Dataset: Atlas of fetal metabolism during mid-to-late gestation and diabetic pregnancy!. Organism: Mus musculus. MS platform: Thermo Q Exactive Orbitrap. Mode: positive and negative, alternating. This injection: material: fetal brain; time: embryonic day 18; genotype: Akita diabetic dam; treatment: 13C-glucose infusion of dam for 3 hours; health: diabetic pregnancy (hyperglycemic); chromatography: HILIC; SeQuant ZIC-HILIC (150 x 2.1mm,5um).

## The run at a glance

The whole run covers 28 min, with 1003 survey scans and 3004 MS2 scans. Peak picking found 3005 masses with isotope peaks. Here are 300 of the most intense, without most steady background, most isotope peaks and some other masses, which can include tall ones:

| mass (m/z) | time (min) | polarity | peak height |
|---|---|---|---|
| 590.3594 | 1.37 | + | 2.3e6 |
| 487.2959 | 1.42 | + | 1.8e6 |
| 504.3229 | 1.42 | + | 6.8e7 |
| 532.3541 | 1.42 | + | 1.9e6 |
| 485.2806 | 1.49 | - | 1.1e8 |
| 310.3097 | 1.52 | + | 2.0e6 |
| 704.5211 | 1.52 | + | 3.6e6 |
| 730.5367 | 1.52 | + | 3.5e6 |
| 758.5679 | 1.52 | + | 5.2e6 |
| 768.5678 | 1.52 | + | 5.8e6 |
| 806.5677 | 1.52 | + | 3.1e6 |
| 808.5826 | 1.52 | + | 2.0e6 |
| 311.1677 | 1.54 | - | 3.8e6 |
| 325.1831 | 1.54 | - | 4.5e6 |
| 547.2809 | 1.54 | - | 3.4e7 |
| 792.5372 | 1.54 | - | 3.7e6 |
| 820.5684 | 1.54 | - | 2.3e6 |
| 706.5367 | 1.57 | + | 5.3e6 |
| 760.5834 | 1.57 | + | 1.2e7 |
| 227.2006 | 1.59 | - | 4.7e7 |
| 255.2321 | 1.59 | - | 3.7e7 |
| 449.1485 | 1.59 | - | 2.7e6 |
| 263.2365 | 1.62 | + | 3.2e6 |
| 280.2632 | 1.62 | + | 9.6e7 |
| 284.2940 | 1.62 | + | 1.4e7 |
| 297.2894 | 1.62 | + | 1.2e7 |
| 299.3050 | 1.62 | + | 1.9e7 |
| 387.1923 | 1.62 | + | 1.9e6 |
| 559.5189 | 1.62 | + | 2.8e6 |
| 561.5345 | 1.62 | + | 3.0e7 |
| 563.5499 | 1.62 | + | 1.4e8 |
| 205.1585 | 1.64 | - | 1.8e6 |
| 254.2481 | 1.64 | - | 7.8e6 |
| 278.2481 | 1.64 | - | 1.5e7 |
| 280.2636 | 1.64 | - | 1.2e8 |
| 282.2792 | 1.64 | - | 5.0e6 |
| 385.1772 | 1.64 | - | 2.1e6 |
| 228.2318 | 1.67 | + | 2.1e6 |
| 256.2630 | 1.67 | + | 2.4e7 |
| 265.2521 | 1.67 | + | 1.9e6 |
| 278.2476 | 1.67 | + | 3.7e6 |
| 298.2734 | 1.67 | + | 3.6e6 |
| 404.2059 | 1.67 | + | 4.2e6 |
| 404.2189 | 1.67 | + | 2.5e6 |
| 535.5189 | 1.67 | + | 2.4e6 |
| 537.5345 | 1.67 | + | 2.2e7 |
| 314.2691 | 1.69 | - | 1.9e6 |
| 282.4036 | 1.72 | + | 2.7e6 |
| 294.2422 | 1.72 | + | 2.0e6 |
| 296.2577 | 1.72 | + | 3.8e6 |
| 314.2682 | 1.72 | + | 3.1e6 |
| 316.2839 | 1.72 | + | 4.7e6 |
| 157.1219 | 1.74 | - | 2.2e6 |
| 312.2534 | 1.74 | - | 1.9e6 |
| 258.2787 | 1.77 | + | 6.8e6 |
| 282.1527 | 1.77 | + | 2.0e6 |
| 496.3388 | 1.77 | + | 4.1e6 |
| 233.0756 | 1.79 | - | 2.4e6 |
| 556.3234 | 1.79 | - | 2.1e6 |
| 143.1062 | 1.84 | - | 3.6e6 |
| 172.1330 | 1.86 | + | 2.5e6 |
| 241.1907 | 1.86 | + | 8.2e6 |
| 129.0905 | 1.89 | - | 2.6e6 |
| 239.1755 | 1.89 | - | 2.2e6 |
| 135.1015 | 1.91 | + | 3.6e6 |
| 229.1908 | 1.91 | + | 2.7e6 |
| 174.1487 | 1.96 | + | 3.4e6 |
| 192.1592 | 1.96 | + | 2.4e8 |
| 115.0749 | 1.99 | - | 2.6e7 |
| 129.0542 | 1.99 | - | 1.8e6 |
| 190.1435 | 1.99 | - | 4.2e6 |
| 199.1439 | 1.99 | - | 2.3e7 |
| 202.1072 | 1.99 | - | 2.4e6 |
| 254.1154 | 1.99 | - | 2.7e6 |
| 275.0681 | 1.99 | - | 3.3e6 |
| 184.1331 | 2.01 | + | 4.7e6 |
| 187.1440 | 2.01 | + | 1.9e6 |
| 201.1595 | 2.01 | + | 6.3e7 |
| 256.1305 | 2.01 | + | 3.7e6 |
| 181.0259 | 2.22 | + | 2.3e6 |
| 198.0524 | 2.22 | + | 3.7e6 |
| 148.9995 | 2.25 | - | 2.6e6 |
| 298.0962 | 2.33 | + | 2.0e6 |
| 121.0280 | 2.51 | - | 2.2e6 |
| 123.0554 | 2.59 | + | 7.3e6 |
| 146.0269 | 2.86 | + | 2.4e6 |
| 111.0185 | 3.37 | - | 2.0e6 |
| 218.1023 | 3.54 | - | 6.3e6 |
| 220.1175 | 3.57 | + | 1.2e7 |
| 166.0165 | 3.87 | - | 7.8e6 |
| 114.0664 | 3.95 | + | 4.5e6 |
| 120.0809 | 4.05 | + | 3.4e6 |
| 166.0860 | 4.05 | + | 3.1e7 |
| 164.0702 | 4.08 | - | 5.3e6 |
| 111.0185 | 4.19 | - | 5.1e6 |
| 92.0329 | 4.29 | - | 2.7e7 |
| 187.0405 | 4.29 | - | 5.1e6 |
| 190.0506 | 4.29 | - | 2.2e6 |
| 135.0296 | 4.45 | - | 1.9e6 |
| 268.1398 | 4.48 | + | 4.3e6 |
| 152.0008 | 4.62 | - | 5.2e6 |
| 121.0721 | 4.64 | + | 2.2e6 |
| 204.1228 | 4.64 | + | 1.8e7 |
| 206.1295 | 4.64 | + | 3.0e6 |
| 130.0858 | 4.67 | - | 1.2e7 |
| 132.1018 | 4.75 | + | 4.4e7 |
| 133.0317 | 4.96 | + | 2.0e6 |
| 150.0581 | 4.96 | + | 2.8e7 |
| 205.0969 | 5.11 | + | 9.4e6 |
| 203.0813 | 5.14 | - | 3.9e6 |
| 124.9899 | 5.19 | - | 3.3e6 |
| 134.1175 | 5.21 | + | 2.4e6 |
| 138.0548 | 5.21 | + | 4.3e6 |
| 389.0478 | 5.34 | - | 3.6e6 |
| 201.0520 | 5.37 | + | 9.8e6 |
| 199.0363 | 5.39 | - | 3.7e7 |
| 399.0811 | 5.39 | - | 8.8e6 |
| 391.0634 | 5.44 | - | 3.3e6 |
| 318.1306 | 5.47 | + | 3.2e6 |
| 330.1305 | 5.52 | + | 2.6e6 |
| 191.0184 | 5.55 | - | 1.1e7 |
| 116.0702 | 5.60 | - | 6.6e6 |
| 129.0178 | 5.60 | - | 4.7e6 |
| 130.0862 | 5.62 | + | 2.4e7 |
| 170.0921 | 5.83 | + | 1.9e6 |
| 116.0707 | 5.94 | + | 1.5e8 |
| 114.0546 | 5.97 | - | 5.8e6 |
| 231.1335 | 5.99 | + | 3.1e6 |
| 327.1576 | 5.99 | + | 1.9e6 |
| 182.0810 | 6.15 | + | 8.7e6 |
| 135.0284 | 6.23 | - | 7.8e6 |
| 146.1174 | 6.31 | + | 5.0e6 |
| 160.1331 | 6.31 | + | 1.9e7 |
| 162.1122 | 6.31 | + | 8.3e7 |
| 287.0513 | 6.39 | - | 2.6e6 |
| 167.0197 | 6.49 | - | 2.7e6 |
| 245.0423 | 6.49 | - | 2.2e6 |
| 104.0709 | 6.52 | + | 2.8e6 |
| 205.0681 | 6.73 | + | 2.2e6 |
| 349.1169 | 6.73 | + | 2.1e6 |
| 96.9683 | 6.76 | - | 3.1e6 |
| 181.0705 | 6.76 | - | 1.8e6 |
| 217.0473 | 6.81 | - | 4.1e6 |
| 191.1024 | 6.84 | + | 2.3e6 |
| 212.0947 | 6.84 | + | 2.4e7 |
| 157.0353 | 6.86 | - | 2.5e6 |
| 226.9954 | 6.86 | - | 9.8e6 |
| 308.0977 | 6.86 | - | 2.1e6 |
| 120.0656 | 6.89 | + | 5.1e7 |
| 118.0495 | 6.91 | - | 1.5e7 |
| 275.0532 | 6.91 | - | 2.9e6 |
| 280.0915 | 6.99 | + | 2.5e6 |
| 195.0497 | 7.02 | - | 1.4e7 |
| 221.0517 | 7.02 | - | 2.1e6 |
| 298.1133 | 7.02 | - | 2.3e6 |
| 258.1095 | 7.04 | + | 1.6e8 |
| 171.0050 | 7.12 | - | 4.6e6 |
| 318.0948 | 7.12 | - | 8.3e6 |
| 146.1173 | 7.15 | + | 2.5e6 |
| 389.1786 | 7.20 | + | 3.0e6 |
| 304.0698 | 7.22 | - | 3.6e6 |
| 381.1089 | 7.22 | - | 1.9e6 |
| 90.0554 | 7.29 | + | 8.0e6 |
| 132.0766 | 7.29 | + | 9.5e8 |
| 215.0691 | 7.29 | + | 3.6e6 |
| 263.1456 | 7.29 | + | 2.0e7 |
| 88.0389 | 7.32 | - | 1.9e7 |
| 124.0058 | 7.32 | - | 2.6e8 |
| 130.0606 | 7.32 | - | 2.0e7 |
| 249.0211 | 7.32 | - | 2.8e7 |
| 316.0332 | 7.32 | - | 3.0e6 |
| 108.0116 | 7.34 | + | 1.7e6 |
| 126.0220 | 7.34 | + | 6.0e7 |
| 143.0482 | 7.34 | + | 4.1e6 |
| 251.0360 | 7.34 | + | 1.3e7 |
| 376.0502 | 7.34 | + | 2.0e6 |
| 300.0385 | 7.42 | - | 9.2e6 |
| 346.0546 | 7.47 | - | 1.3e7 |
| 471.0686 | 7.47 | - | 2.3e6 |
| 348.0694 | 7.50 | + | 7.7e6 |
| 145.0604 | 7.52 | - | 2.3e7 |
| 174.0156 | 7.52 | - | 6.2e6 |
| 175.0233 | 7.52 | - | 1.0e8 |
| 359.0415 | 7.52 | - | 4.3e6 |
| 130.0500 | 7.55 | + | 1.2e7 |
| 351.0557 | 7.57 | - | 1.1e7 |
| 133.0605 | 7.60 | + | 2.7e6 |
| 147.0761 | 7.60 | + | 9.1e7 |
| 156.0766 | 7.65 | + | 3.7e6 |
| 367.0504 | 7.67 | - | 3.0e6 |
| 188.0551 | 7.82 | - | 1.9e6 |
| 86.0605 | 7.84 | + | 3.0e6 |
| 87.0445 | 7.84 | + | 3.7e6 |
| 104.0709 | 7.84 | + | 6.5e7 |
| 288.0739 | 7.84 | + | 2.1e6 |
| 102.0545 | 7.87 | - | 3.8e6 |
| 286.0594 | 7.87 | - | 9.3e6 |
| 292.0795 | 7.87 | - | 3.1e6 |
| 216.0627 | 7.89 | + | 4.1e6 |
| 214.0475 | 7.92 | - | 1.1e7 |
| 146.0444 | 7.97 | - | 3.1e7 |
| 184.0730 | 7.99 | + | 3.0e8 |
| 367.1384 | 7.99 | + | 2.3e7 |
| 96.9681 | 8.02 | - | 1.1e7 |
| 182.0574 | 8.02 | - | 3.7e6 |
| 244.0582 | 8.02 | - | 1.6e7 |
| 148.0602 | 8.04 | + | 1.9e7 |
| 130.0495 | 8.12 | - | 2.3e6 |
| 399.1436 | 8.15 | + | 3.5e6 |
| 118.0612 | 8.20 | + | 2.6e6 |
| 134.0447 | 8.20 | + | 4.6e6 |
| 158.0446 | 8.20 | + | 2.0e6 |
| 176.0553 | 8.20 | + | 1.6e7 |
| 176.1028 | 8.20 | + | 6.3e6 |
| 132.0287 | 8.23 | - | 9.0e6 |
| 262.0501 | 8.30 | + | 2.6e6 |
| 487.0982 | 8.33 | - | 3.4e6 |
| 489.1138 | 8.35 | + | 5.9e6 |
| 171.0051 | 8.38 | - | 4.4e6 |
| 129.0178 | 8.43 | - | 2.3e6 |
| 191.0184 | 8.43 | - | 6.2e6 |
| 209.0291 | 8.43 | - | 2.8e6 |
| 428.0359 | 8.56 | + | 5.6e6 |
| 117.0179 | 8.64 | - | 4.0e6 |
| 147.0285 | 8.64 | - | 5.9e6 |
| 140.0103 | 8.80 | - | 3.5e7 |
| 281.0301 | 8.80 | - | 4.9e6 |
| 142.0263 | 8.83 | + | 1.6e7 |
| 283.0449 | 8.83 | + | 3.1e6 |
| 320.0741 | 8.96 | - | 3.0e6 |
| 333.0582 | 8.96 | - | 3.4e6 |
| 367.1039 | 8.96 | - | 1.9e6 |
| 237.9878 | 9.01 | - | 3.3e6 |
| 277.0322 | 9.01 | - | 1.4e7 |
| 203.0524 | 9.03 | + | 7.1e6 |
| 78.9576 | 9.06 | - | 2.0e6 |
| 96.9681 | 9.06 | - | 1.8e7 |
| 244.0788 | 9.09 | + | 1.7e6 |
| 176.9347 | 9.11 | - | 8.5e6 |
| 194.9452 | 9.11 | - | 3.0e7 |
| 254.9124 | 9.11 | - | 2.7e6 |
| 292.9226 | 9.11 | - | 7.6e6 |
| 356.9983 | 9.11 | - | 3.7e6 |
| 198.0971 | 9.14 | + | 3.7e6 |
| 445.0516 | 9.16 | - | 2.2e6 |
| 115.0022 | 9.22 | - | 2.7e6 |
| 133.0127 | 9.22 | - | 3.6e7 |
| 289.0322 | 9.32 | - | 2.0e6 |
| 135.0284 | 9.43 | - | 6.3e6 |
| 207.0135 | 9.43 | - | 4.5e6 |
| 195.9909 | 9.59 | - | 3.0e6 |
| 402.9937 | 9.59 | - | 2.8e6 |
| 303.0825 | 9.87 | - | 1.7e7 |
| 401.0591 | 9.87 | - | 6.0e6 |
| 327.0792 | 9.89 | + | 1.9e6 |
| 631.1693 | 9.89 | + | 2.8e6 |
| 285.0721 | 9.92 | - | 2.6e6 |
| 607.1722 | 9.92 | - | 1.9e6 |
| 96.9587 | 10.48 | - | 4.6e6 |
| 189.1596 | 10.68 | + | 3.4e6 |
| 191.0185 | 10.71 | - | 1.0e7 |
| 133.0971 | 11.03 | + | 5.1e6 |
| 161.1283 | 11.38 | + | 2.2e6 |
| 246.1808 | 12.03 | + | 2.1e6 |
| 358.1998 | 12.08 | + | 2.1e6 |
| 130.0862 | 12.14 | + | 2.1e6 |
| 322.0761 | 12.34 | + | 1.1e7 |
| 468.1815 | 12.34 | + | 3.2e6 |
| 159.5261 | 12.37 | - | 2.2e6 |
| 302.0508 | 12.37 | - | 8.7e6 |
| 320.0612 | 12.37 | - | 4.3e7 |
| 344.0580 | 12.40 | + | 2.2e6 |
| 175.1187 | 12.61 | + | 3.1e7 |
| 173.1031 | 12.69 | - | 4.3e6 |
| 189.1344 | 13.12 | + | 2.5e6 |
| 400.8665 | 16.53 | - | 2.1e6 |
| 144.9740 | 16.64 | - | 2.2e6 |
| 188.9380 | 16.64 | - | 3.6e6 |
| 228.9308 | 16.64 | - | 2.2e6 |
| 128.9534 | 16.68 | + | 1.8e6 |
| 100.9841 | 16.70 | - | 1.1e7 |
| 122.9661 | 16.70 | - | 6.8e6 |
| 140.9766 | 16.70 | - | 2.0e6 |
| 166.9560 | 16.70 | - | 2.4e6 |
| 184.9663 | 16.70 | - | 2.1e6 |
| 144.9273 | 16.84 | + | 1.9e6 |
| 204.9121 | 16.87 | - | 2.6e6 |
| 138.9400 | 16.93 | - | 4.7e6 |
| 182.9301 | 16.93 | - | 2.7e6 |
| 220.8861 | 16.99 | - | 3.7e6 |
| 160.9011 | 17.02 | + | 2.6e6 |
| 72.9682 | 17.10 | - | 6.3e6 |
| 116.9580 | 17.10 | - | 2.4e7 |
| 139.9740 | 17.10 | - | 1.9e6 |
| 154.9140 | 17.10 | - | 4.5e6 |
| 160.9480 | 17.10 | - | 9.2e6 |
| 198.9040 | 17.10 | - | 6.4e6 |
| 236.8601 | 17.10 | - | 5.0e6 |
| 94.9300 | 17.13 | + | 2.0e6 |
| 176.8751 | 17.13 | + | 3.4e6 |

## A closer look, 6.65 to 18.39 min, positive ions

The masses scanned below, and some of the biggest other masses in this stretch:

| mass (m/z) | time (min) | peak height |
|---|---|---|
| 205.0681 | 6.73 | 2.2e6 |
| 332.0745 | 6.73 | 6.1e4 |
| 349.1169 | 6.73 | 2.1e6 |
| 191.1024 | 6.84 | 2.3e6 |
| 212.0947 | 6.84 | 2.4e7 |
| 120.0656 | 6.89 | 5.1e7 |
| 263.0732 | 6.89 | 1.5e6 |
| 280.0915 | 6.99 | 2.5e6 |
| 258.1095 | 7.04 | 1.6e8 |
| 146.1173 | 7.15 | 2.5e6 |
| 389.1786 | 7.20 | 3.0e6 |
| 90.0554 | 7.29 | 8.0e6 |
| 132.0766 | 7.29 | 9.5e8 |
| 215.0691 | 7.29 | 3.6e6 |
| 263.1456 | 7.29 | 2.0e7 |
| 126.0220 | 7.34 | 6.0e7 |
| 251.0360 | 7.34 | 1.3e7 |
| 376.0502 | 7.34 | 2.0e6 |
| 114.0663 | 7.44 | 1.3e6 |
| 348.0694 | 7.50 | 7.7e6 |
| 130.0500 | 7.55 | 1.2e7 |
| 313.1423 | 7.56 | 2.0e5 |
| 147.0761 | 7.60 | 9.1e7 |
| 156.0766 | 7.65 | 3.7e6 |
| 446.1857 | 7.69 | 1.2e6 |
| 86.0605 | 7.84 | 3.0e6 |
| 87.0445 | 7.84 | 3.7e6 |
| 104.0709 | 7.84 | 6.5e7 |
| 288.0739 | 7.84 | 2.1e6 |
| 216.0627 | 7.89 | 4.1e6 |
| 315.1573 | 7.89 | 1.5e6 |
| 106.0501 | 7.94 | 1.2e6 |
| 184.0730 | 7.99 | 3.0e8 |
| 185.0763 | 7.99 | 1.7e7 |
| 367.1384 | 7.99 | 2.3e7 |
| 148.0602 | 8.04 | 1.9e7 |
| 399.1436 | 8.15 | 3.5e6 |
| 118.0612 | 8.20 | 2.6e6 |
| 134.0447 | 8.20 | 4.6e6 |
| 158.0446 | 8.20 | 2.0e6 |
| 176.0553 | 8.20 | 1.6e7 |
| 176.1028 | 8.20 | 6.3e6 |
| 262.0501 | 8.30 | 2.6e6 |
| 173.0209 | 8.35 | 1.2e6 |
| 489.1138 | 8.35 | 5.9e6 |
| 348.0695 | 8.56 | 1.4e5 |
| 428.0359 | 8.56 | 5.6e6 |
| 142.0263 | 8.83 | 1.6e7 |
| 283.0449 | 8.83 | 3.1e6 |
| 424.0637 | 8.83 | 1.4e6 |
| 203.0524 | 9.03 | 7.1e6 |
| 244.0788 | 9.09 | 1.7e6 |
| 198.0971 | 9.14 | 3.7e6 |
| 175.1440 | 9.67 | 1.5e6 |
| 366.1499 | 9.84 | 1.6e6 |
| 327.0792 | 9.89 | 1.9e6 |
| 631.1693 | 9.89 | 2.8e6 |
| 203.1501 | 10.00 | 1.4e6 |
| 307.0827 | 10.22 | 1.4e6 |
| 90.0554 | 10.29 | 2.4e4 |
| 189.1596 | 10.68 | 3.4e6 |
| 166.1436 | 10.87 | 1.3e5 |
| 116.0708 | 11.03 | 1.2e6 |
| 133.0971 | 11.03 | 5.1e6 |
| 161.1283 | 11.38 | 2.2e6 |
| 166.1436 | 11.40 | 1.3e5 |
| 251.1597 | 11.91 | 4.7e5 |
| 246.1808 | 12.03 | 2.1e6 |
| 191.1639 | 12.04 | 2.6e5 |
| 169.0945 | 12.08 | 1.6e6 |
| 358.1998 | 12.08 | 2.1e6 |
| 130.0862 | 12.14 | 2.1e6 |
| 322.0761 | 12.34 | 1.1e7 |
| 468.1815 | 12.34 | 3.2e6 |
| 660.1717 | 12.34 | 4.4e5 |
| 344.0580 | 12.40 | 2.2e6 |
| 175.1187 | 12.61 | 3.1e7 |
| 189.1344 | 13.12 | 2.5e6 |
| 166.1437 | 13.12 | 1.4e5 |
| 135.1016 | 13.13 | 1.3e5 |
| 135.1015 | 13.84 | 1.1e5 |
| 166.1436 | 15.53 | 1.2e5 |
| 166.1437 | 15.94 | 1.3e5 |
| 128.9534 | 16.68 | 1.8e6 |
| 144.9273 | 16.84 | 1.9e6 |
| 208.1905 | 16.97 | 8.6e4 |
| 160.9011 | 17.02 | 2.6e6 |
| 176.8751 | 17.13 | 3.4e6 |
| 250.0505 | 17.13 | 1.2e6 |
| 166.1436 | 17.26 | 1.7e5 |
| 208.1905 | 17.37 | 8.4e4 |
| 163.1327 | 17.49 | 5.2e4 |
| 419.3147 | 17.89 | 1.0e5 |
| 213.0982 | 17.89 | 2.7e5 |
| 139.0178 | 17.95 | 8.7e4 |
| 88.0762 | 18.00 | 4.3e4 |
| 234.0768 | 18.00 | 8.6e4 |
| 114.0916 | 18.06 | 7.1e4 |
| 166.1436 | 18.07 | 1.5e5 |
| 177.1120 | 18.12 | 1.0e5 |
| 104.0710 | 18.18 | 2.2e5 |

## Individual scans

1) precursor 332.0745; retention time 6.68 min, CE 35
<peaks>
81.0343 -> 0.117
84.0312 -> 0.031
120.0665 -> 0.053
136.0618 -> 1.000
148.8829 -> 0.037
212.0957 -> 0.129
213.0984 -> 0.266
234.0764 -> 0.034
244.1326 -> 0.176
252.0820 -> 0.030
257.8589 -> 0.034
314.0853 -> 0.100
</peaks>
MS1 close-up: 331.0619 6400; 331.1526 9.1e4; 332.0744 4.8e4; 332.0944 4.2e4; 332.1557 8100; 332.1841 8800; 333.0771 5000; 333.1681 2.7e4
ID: Tentatively Deoxyadenosine monophosphate, Nc1ncnc2c1ncn2C1CC(O)C(COP(=O)(O)O)O1 (C10H14N5O6P, [M+H]+). The spectrum may be mixed.
Assigned peaks:
- 81.0343 C5H5O+
- 120.0665 C4H10NO3+
- 136.0618 C5H6N5+
- 213.0984 C8H13N4O3+
Possible structures for C10H14N5O6P [M+H]+ (probability):
- Deoxyadenosine monophosphate, Nc1ncnc2c1ncn2C1CC(O)C(COP(=O)(O)O)O1 (67%)
- Nc1ncc2ncn(C3CC(O)C(COP(=O)(O)O)O3)c2n1 (3%)
- not listed (30%)

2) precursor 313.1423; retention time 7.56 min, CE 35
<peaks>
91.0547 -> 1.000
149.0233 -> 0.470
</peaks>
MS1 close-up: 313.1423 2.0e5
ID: [M+H]+ of C19H20O4; probably Benzyl butyl phthalate, CCCCOC(=O)c1ccccc1C(=O)OCc1ccccc1 or a near isomer.
Assigned peaks:
- 91.0547 C7H7+
- 149.0233 C8H5O3+

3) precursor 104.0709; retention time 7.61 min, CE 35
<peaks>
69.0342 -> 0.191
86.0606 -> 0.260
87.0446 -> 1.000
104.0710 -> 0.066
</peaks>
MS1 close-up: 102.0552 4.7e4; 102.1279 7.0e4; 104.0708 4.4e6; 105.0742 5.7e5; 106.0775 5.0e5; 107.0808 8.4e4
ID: Likely gamma-Aminobutyric acid, NCCCC(=O)O (C4H9NO2, [M+H]+).
Assigned peaks:
- 69.0342 C4H5O+
- 86.0606 C4H8NO+
- 87.0446 C4H7O2+
- 104.0710 C4H10NO2+ (precursor)
Possible structures for C4H9NO2 [M+H]+ (probability):
- gamma-Aminobutyric acid, NCCCC(=O)O (75%)
- not listed (25%)

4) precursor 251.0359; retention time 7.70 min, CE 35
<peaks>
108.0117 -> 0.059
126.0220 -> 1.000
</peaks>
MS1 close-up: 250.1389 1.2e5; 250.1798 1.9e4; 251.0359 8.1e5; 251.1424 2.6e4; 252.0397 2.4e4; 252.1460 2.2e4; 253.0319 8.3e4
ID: Ion formula probably C4H15N2O6S2+.
Assigned peaks:
- 108.0117 C2H6NO2S+
- 126.0220 C2H8NO3S+

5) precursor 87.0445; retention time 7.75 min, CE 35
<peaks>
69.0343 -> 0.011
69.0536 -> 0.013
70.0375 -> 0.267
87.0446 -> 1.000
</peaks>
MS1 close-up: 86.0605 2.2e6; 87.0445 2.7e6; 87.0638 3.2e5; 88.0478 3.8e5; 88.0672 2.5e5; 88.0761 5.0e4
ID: Elutes with scan 3, and the two masses fit one molecule, C4H9NO2, as [M+H]+ there and [M+H-NH3]+ here. The ion is then C4H7O2+.

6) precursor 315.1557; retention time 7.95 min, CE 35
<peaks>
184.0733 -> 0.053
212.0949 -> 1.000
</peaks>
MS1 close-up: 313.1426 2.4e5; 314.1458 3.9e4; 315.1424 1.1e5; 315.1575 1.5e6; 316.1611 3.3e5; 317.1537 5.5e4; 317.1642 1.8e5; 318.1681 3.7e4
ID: No confident match or formula.

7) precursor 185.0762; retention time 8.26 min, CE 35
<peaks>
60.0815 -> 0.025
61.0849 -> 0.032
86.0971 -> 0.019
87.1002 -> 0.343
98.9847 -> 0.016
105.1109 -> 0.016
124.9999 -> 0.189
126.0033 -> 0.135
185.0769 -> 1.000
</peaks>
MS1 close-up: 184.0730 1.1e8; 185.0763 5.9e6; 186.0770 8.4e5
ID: Ion formula C5H15NO4P+; adduct and structure open. What was isolated is the M+1 isotope of that ion.

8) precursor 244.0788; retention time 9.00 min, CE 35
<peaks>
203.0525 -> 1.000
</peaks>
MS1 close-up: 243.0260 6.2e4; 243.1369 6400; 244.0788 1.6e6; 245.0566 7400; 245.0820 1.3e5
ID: Tentative formulas, best first: C14H14NOS+ 0.49.

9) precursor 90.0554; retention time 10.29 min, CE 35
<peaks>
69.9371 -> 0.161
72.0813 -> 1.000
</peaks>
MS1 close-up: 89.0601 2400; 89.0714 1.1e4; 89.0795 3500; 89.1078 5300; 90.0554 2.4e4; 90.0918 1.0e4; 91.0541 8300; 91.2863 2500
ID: Ion formula probably C3H8NO2+. May be an in-source fragment. Some main peaks are unassigned, so the spectrum may be mixed.

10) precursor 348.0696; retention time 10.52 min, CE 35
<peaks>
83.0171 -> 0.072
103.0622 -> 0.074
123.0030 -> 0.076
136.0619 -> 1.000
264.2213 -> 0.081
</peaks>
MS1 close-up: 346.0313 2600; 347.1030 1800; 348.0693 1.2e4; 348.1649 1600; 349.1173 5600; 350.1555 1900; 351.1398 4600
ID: Ion C10H15N5O7P+, likely [M+H]+ of C10H14N5O7P; structure open.
Assigned peaks:
- 136.0619 C5H6N5+

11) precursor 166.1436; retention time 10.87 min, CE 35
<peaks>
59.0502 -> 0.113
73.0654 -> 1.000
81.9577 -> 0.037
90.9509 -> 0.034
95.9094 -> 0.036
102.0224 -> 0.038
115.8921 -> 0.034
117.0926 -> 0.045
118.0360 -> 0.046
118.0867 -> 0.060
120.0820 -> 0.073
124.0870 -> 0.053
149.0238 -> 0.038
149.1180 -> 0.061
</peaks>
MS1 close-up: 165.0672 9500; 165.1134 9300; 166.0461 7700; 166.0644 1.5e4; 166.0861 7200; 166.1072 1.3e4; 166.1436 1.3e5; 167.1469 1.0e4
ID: Ion C7H20NO3+, likely [M+NH4]+ of C7H16O3; structure open.
Assigned peaks:
- 59.0502 C3H7O+
- 73.0654 C4H9O+
- 149.1180 C7H17O3+

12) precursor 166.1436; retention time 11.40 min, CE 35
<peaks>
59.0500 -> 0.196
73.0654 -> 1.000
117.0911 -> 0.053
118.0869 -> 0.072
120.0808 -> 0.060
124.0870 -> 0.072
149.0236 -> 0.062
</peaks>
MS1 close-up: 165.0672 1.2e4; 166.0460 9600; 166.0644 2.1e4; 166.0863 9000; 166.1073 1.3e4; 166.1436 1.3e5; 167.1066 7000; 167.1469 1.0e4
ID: Ion C7H20NO3+, likely [M+NH4]+ of C7H16O3; structure open. Likely class: Organooxygen compounds.
Assigned peaks:
- 59.0500 C3H7O+
- 73.0654 C4H9O+
- 117.0911 C6H13O2+

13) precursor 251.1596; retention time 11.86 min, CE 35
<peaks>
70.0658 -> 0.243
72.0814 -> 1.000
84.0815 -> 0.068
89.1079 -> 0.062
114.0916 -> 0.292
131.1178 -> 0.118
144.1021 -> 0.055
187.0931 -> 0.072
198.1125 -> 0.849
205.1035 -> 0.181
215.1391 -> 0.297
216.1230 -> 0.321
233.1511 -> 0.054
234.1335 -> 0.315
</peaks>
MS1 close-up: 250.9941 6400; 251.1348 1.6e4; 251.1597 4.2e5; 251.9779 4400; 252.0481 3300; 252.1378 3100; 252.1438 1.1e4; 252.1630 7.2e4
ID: Ion C10H23N2O5+, likely [M+H]+ of C10H22N2O5; structure open.
Assigned peaks:
- 70.0658 C4H8N+
- 72.0814 C4H10N+
- 84.0815 C5H10N+
- 89.1079 C4H13N2+
- 114.0916 C6H12NO+
- 131.1178 C6H15N2O+
- 144.1021 C7H14NO2+
- 198.1125 C10H16NO3+
- 215.1391 C10H19N2O3+
- 216.1230 C10H18NO4+
- 233.1511 C10H21N2O4+
- 234.1335 C10H20NO5+
Possible structures for C10H22N2O5 [M+H]+ (probability):
- NCCCCNCC(=O)C(O)C(O)C(O)CO (in silico) (5%)
- NCCCCNC1C(O)OC(CO)C(O)C1O (in silico) (4%)
- NCCCCNCC1(O)OC(CO)C(O)C1O (in silico) (4%)
- NCCCCNC(C=O)C(O)C(O)C(O)CO (in silico) (3%)
- not listed (84%)

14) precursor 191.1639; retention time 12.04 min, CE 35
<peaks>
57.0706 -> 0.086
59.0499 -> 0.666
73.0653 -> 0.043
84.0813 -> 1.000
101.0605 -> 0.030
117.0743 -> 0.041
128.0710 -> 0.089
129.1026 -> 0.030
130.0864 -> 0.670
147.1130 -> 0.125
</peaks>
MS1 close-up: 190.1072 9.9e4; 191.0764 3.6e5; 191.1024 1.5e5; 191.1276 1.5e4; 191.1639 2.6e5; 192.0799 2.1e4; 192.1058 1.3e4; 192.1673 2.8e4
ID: Small ions: 59.0499 C3H7O+, 57.0706 C4H9+. The spectrum may be mixed.

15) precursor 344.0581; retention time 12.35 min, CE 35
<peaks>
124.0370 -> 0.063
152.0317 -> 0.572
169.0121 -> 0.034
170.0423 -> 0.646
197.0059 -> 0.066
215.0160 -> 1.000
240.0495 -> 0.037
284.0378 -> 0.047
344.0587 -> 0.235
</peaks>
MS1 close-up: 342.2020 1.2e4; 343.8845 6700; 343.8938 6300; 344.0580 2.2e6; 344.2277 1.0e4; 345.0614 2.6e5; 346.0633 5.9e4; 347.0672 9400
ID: Ion C11H15NNaO10+, likely [M+Na]+ of C11H15NO10; structure open. Likely class: Carboxylic acids and derivatives.
Assigned peaks:
- 124.0370 C4H7NNaO2+
- 152.0317 C5H7NNaO3+
- 170.0423 C5H9NNaO4+
- 197.0059 C6H6NaO6+
- 215.0160 C6H8NaO7+
- 284.0378 C9H11NNaO8+
- 344.0587 C11H15NNaO10+ (precursor)
Possible structures for C11H15NO10 [M+Na]+ (probability):
- O=C(O)CCC(NC(=O)CC(O)(CC(=O)O)C(=O)O)C(=O)O (16%)
- O=C(O)CCC(NC(=O)C(O)(CC(=O)O)CC(=O)O)C(=O)O (5%)
- NC(CCC(=O)OC(CC(=O)O)(CC(=O)O)C(=O)O)C(=O)O (5%)
- NC(CCC(=O)O)C(=O)OC(CC(=O)O)(CC(=O)O)C(=O)O (4%)
- not listed (70%)

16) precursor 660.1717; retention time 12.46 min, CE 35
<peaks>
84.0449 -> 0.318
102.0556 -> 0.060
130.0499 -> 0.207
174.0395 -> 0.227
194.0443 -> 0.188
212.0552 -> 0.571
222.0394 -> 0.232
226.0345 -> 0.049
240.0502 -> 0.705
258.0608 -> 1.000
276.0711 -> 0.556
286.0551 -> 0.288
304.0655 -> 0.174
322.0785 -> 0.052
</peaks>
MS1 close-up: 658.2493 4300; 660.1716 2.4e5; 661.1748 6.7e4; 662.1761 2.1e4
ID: Ion C22H34N3O20+, likely [2M+NH4]+ of C11H15NO10; structure open. This ion alone may not settle the call.
Assigned peaks:
- 84.0449 C4H6NO+
- 102.0556 C4H8NO2+
- 130.0499 C5H8NO3+
- 174.0395 C6H8NO5+
- 194.0443 C9H8NO4+
- 212.0552 C9H10NO5+
- 222.0394 C10H8NO5+
- 226.0345 C9H8NO6+
- 240.0502 C10H10NO6+
- 258.0608 C10H12NO7+
- 276.0711 C10H14NO8+
- 286.0551 C11H12NO8+
- 304.0655 C11H14NO9+
- 322.0785 C11H16NO10+

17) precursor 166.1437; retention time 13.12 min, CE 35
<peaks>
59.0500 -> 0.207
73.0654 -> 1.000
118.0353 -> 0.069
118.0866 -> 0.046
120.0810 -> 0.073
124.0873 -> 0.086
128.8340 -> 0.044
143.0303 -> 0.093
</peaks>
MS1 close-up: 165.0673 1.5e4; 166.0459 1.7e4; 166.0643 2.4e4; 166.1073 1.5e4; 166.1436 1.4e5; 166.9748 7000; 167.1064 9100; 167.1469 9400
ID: Ion C7H20NO3+, likely [M+NH4]+ of C7H16O3; structure open.
Assigned peaks:
- 59.0500 C3H7O+
- 73.0654 C4H9O+

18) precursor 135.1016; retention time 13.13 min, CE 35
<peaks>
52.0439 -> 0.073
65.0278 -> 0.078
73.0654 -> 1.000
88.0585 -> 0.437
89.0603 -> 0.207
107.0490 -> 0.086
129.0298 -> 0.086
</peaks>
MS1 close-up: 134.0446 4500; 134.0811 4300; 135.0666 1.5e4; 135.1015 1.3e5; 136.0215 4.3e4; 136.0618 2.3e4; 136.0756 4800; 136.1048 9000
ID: Ion C6H15O3+, likely [M+H]+ of C6H14O3; structure open. Likely class: Organooxygen compounds.
Assigned peaks:
- 73.0654 C4H9O+
Possible structures for C6H14O3 [M+H]+ (probability):
- 2-(2-Ethoxyethoxy)ethanol, CCOCCOCCO (51%)
- not listed (49%)

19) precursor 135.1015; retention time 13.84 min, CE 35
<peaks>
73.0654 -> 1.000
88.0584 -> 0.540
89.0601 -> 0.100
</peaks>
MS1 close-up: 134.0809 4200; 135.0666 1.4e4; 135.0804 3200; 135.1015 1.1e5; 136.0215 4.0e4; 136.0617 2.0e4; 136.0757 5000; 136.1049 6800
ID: Ion C6H15O3+, likely [M+H]+ of C6H14O3; structure open.
Assigned peaks:
- 73.0654 C4H9O+
Possible structures for C6H14O3 [M+H]+ (probability):
- 2-(2-Ethoxyethoxy)ethanol, CCOCCOCCO (51%)
- not listed (49%)

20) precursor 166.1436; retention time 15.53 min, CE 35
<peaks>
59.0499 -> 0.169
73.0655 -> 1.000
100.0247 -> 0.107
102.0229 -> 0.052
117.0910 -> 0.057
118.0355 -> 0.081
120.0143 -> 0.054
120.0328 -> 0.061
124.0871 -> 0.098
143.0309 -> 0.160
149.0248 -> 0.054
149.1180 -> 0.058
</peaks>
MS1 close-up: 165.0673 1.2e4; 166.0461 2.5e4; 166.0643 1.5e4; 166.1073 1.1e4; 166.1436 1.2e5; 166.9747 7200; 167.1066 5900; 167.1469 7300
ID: Ion C7H20NO3+, likely [M+NH4]+ of C7H16O3; structure open.
Assigned peaks:
- 59.0499 C3H7O+
- 73.0655 C4H9O+
- 117.0910 C6H13O2+
- 149.1180 C7H17O3+

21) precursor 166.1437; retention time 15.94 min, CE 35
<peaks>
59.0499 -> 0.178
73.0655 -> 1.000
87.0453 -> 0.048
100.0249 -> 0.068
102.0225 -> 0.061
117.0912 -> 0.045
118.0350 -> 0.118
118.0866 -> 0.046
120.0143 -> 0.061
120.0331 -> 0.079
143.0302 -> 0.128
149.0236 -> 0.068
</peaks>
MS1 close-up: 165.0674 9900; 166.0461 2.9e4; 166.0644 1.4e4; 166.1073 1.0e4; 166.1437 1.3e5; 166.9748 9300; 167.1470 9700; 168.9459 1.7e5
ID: Ion C7H20NO3+, likely [M+NH4]+ of C7H16O3; structure open.
Assigned peaks:
- 59.0499 C3H7O+
- 73.0655 C4H9O+
- 117.0912 C6H13O2+
Possible structures for C7H16O3 [M+NH4]+ (probability):
- 1-(1-methoxypropan-2-yloxy)propan-2-ol, COCC(C)OCC(C)O (20%)
- not listed (80%)

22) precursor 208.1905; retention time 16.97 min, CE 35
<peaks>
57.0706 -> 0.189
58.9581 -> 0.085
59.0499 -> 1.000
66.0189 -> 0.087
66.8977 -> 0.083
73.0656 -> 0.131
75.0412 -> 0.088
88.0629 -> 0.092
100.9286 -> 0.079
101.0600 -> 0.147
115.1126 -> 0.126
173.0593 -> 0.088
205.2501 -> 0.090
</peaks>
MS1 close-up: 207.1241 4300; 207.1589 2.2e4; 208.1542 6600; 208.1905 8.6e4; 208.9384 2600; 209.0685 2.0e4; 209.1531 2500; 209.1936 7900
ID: Ion C10H26NO3+, likely [M+NH4]+ of C10H22O3; structure open.
Assigned peaks:
- 57.0706 C4H9+
- 59.0499 C3H7O+
- 73.0656 C4H9O+
- 101.0600 C5H9O2+
- 115.1126 C7H15O+
Possible structures for C10H22O3 [M+NH4]+ (probability):
- 1-(1-butoxypropan-2-yloxy)propan-2-ol, CCCCOCC(C)OCC(C)O (8%)
- CCCCOCCCOCCOC (in silico) (3%)
- not listed (89%)

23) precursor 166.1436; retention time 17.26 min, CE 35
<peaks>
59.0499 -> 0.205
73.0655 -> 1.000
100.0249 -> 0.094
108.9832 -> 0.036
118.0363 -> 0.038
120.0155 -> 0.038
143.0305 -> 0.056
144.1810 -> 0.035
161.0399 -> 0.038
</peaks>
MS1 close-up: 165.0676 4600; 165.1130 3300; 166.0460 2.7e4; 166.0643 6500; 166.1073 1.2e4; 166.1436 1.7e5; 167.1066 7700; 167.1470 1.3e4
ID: Ion C7H20NO3+, likely [M+NH4]+ of C7H16O3; structure open.
Assigned peaks:
- 59.0499 C3H7O+
- 73.0655 C4H9O+
Possible structures for C7H16O3 [M+NH4]+ (probability):
- 1-(1-methoxypropan-2-yloxy)propan-2-ol, COCC(C)OCC(C)O (20%)
- not listed (80%)

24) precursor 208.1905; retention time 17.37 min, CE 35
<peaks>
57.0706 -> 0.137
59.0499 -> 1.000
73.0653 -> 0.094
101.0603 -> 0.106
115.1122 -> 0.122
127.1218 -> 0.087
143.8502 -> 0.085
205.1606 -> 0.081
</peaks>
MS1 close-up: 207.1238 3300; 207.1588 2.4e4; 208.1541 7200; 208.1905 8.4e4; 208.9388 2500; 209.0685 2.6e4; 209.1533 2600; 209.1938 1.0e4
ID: Ion C10H26NO3+, likely [M+NH4]+ of C10H22O3; structure open. Likely class: Organooxygen compounds.
Assigned peaks:
- 57.0706 C4H9+
- 59.0499 C3H7O+
- 73.0653 C4H9O+
- 101.0603 C5H9O2+
- 115.1122 C7H15O+
Possible structures for C10H22O3 [M+NH4]+ (probability):
- 1-(1-butoxypropan-2-yloxy)propan-2-ol, CCCCOCC(C)OCC(C)O (8%)
- CCCCOCCCOCCOC (in silico) (3%)
- not listed (89%)

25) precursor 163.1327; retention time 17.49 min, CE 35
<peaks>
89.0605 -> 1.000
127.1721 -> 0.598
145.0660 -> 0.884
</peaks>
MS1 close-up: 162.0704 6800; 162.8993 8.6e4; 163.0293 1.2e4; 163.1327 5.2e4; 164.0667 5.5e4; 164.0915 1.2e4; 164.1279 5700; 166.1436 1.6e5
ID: Ion C8H19O3+, likely [M+H]+ of C8H18O3; structure open. The spectrum may be mixed.

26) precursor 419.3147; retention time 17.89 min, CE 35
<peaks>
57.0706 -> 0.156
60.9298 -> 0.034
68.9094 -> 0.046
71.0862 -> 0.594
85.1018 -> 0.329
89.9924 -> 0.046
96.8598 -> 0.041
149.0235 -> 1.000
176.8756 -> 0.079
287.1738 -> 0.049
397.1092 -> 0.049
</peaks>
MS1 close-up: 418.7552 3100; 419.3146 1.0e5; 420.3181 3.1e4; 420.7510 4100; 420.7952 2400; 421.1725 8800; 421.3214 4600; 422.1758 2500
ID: Ion C26H43O4+, likely [M+H]+ of C26H42O4; structure open.
Assigned peaks:
- 57.0706 C4H9+
- 71.0862 C5H11+
- 85.1018 C6H13+
- 149.0235 C8H5O3+

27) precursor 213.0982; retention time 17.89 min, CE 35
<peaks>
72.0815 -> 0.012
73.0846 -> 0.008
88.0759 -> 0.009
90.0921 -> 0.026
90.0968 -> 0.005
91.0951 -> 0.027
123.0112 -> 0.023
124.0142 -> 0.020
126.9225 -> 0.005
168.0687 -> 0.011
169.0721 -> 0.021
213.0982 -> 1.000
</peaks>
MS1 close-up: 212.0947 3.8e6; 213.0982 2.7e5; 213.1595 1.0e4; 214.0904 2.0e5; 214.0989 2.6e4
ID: Ion formula C7H18NO4S+; adduct and structure open. What was isolated is the M+1 isotope of that ion.

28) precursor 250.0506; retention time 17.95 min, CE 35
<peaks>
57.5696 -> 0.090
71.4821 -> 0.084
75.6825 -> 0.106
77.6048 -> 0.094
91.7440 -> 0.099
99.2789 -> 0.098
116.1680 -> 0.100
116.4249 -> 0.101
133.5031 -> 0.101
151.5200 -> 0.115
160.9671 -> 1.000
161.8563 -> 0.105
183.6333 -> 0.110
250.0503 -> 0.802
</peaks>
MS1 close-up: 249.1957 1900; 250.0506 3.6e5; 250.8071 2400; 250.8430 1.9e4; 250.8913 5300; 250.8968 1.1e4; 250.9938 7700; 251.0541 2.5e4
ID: Ion formula C7H17KNO4S+; adduct and structure open. This ion alone may not settle the call.
Assigned peaks:
- 160.9671 C3H6KO3S+
- 250.0503 C7H17KNO4S+ (precursor)

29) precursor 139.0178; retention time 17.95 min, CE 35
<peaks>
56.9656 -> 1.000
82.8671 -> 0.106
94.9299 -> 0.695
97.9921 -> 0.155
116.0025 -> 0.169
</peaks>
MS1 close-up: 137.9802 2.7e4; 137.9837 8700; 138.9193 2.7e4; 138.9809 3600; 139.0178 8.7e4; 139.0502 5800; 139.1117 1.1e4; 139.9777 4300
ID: Likely inorganic or metal-containing ion.

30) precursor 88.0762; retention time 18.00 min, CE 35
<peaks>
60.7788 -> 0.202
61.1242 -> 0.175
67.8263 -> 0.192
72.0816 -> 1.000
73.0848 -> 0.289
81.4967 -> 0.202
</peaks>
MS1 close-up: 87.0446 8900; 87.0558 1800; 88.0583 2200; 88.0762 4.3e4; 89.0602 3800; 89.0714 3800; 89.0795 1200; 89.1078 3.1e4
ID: Ion formula C4H10NO+; adduct and structure open. Some main peaks are unassigned, so the spectrum may be mixed.

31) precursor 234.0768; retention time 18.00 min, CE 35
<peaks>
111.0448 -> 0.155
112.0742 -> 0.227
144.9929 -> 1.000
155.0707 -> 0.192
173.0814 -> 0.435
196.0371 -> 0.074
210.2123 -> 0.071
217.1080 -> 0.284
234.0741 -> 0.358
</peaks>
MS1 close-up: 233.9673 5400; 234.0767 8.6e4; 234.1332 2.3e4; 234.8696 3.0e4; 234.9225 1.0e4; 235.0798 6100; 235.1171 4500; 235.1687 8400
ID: Tentatively C[N+](C)(CCO)CCCS(=O)(=O)[O-] (C7H17NO4S, [M+Na]+).
Assigned peaks:
- 111.0448 C6H7O2+
- 112.0742 C4H11NNaO+
- 144.9929 C3H6NaO3S+
Possible structures for C7H17NO4S [M+Na]+ (probability):
- C[N+](C)(CCO)CCCS(=O)(=O)[O-] (59%)
- not listed (41%)

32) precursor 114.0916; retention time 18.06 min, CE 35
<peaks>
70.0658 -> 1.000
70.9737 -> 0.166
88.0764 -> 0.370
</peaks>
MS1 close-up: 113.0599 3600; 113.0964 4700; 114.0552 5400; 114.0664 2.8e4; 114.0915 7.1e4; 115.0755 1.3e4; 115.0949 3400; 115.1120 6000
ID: Ion C6H12NO+, likely [M+H]+ of C6H11NO; structure open.
Assigned peaks:
- 70.0658 C4H8N+
- 88.0764 C4H10NO+
Possible structures for C6H11NO [M+H]+ (probability):
- 2,4,5-trimethyl-2,5-dihydro-1,3-oxazole, CC1=NC(C)OC1C (14%)
- not listed (86%)

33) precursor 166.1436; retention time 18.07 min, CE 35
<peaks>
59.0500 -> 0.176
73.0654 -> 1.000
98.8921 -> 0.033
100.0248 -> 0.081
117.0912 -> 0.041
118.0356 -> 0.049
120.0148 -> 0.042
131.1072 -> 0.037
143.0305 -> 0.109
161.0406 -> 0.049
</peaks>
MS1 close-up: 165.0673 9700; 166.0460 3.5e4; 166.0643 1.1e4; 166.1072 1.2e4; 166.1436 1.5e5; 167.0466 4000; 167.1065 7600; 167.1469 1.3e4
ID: Ion C7H20NO3+, likely [M+NH4]+ of C7H16O3; structure open. Likely class: Organooxygen compounds.
Assigned peaks:
- 59.0500 C3H7O+
- 73.0654 C4H9O+
- 117.0912 C6H13O2+
Possible structures for C7H16O3 [M+NH4]+ (probability):
- 1-(1-methoxypropan-2-yloxy)propan-2-ol, COCC(C)OCC(C)O (20%)
- not listed (80%)

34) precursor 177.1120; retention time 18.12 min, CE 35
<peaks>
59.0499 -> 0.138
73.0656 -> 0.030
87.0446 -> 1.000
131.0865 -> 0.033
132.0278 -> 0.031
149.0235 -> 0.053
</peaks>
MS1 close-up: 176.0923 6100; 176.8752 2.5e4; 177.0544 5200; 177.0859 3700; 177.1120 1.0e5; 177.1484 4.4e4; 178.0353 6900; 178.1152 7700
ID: Ion C8H17O4+, likely [M+H]+ of C8H16O4; structure open.
Assigned peaks:
- 59.0499 C3H7O+
- 87.0446 C4H7O2+

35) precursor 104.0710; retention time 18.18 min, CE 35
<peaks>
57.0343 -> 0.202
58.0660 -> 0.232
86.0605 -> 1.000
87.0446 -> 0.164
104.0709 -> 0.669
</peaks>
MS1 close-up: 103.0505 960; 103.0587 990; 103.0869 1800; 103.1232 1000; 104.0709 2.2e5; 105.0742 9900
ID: Tentatively 3-aminoisobutanoic acid, CC(CN)C(=O)O (C4H9NO2, [M+H]+).
Assigned peaks:
- 57.0343 C3H5O+
- 58.0660 C3H8N+
- 86.0605 C4H8NO+
- 87.0446 C4H7O2+
- 104.0709 C4H10NO2+ (precursor)
Possible structures for C4H9NO2 [M+H]+ (probability):
- 3-aminoisobutanoic acid, CC(CN)C(=O)O (62%)
- not listed (38%)

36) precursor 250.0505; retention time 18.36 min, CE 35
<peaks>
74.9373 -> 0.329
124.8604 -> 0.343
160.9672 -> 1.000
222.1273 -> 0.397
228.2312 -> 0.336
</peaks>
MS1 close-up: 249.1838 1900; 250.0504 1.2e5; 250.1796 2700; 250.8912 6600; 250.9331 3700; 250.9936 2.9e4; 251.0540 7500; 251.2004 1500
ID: Ion formula C7H17KNO4S+; adduct and structure open. This ion alone may not settle the call. Some main peaks are unassigned, so the spectrum may be mixed.

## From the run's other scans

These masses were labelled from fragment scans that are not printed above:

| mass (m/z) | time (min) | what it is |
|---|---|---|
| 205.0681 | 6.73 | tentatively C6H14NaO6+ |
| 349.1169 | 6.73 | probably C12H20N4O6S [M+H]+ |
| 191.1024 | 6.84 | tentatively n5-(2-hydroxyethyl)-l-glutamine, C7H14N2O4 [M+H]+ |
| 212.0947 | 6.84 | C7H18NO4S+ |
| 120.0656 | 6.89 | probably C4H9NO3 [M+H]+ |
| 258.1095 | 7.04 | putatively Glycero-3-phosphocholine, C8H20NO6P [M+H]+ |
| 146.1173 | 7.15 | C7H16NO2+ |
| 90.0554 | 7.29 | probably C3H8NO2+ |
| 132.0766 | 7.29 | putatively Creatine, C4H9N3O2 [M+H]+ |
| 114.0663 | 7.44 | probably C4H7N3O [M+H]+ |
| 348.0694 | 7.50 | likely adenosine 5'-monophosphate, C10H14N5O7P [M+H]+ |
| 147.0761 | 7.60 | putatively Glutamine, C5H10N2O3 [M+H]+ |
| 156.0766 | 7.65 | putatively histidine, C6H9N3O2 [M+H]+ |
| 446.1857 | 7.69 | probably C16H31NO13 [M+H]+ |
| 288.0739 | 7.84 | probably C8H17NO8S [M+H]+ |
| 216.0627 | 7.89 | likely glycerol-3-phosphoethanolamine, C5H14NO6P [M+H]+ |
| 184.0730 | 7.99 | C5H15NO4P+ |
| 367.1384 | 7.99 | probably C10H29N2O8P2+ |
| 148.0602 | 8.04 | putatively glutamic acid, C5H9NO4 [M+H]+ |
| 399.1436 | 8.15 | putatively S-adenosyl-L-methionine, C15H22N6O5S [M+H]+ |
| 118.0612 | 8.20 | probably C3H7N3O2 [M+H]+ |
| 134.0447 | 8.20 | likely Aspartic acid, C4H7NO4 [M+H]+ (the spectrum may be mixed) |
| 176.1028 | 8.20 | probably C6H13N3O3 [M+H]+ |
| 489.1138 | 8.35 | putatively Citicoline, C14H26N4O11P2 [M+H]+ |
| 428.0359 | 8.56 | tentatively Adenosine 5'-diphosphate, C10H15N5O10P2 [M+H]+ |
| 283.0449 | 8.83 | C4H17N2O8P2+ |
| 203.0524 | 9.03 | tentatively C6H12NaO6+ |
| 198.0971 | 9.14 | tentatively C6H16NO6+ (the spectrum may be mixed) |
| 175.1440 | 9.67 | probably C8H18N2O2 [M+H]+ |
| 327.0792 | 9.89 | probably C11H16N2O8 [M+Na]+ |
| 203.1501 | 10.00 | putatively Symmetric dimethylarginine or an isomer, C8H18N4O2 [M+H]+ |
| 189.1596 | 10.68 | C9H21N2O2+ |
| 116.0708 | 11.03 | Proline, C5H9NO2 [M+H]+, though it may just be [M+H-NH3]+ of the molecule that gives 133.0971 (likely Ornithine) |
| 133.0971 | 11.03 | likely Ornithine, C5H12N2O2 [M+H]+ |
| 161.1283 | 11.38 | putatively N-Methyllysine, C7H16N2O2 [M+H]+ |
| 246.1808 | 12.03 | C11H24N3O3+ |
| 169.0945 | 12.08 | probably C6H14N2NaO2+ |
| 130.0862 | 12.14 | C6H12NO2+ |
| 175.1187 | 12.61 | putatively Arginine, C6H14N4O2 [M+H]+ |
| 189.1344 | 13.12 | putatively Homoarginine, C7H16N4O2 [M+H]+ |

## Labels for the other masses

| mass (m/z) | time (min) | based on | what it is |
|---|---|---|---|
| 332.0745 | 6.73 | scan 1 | tentatively Deoxyadenosine monophosphate, C10H14N5O6P [M+H]+ (the spectrum may be mixed) |
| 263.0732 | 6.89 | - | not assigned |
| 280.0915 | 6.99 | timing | probably [M+Na]+ of the molecule that gives 258.1095 (putatively Glycero-3-phosphocholine) |
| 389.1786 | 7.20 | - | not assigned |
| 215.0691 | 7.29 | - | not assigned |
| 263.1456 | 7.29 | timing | probably [2M+H]+ of the molecule that gives 132.0766 (putatively Creatine) |
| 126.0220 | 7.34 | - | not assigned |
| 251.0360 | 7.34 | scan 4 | tentatively C4H15N2O6S2+ |
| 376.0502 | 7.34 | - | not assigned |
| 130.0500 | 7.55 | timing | probably [M+H-NH3]+ of the molecule that gives 147.0761 (putatively Glutamine) |
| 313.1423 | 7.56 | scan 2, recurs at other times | likely Benzyl butyl phthalate or an isomer, C19H20O4 [M+H]+, usually a lab contaminant (perhaps background, or a peak's tail) |
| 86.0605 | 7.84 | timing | probably [M+H-H2O]+ of the molecule that gives 104.0709 (likely gamma-Aminobutyric acid) |
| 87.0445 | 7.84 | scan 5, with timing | probably [M+H-NH3]+ of the molecule that gives 104.0709 (likely gamma-Aminobutyric acid) |
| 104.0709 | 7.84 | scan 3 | likely gamma-Aminobutyric acid, C4H9NO2 [M+H]+ |
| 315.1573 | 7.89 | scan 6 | not assigned |
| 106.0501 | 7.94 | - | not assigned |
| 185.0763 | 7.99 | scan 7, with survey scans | probably an isotope peak of 184.0730 |
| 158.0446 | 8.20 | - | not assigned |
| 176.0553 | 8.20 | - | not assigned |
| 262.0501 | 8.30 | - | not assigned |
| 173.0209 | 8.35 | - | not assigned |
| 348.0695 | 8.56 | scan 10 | probably C10H14N5O7P [M+H]+ |
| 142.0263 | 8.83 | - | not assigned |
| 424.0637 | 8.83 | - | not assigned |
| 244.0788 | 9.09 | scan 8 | not assigned |
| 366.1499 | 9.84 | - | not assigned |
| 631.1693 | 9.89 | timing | probably [2M+Na]+ of the molecule that gives 327.0792 (C11H16N2O8) |
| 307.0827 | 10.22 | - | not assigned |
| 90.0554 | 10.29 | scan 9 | tentatively C3H8NO2+ (the spectrum may be mixed) |
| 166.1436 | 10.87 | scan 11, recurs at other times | probably C7H16O3 [M+NH4]+ (perhaps background, or a peak's tail) |
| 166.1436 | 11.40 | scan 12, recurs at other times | probably C7H16O3 [M+NH4]+ (perhaps background, or a peak's tail) |
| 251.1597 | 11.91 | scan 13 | probably C10H22N2O5 [M+H]+ |
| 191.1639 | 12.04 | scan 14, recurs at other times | not assigned (perhaps background, or a peak's tail) |
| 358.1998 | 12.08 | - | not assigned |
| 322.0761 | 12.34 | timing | probably [M+H]+ of the molecule that gives 344.0580 (C11H15NO10) |
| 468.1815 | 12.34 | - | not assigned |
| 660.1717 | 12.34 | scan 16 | probably C11H15NO10 [2M+NH4]+ |
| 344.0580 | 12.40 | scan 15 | probably C11H15NO10 [M+Na]+ |
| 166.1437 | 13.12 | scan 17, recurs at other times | probably C7H16O3 [M+NH4]+ (perhaps background, or a peak's tail) |
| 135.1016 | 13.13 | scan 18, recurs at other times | probably C6H14O3 [M+H]+ (perhaps background, or a peak's tail) |
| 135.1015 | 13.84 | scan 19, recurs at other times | probably C6H14O3 [M+H]+ (perhaps background, or a peak's tail) |
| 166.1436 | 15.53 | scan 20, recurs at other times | probably C7H16O3 [M+NH4]+ (perhaps background, or a peak's tail) |
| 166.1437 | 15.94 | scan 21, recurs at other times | probably C7H16O3 [M+NH4]+ (perhaps background, or a peak's tail) |
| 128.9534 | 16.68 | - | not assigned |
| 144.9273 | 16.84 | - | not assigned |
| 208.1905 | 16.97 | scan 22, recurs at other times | probably C10H22O3 [M+NH4]+ (perhaps background, or a peak's tail) |
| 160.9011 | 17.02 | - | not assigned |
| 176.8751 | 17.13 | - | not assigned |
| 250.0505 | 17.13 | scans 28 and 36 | probably C7H17KNO4S+ |
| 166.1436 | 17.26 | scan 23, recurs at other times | probably C7H16O3 [M+NH4]+ (perhaps background, or a peak's tail) |
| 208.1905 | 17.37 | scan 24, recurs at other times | probably C10H22O3 [M+NH4]+ (perhaps background, or a peak's tail) |
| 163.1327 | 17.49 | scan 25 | probably C8H18O3 [M+H]+ (the spectrum may be mixed) |
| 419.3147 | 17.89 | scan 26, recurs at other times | probably C26H42O4 [M+H]+ (perhaps background, or a peak's tail) |
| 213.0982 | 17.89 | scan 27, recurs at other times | perhaps an isotope peak of C7H18NO4S+ (perhaps background, or a peak's tail) |
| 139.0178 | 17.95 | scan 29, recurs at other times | probably an inorganic or metal-containing ion (perhaps background, or a peak's tail) |
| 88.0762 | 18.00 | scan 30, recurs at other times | probably C4H10NO+ (the spectrum may be mixed) (perhaps background, or a peak's tail) |
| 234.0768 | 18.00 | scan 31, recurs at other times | tentatively C[N+](C)(CCO)CCCS(=O)(=O)[O-], C7H17NO4S [M+Na]+, usually a lab contaminant (perhaps background, or a peak's tail) |
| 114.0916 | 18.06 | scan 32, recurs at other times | probably C6H11NO [M+H]+ (perhaps background, or a peak's tail) |
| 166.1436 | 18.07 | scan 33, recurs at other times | probably C7H16O3 [M+NH4]+ (perhaps background, or a peak's tail) |
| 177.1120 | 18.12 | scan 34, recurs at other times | probably C8H16O4 [M+H]+ (perhaps background, or a peak's tail) |
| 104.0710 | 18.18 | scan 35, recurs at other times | tentatively 3-aminoisobutanoic acid, C4H9NO2 [M+H]+ (perhaps background, or a peak's tail) |

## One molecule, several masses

- At 7.04 min, 2 masses probably come from one molecule, putatively Glycero-3-phosphocholine (C8H20NO6P): 258.1095 [M+H]+ and 280.0915 [M+Na]+.
- At 7.29 min, 2 masses probably come from one molecule, putatively Creatine (C4H9N3O2): 132.0766 [M+H]+ and 263.1456 [2M+H]+.
- At 7.60 min, 2 masses probably come from one molecule, putatively Glutamine (C5H10N2O3): 147.0761 [M+H]+ and 130.0500 [M+H-NH3]+.
- At 7.84 min, 3 masses probably come from one molecule, likely gamma-Aminobutyric acid (C4H9NO2): 104.0709 [M+H]+, 86.0605 [M+H-H2O]+ and 87.0445 [M+H-NH3]+.
- At 9.89 min, 2 masses probably come from one molecule, C11H16N2O8: 327.0792 [M+Na]+ and 631.1693 [2M+Na]+.
- At 12.40 min, 2 masses probably come from one molecule, C11H15NO10: 344.0580 [M+Na]+ and 322.0761 [M+H]+.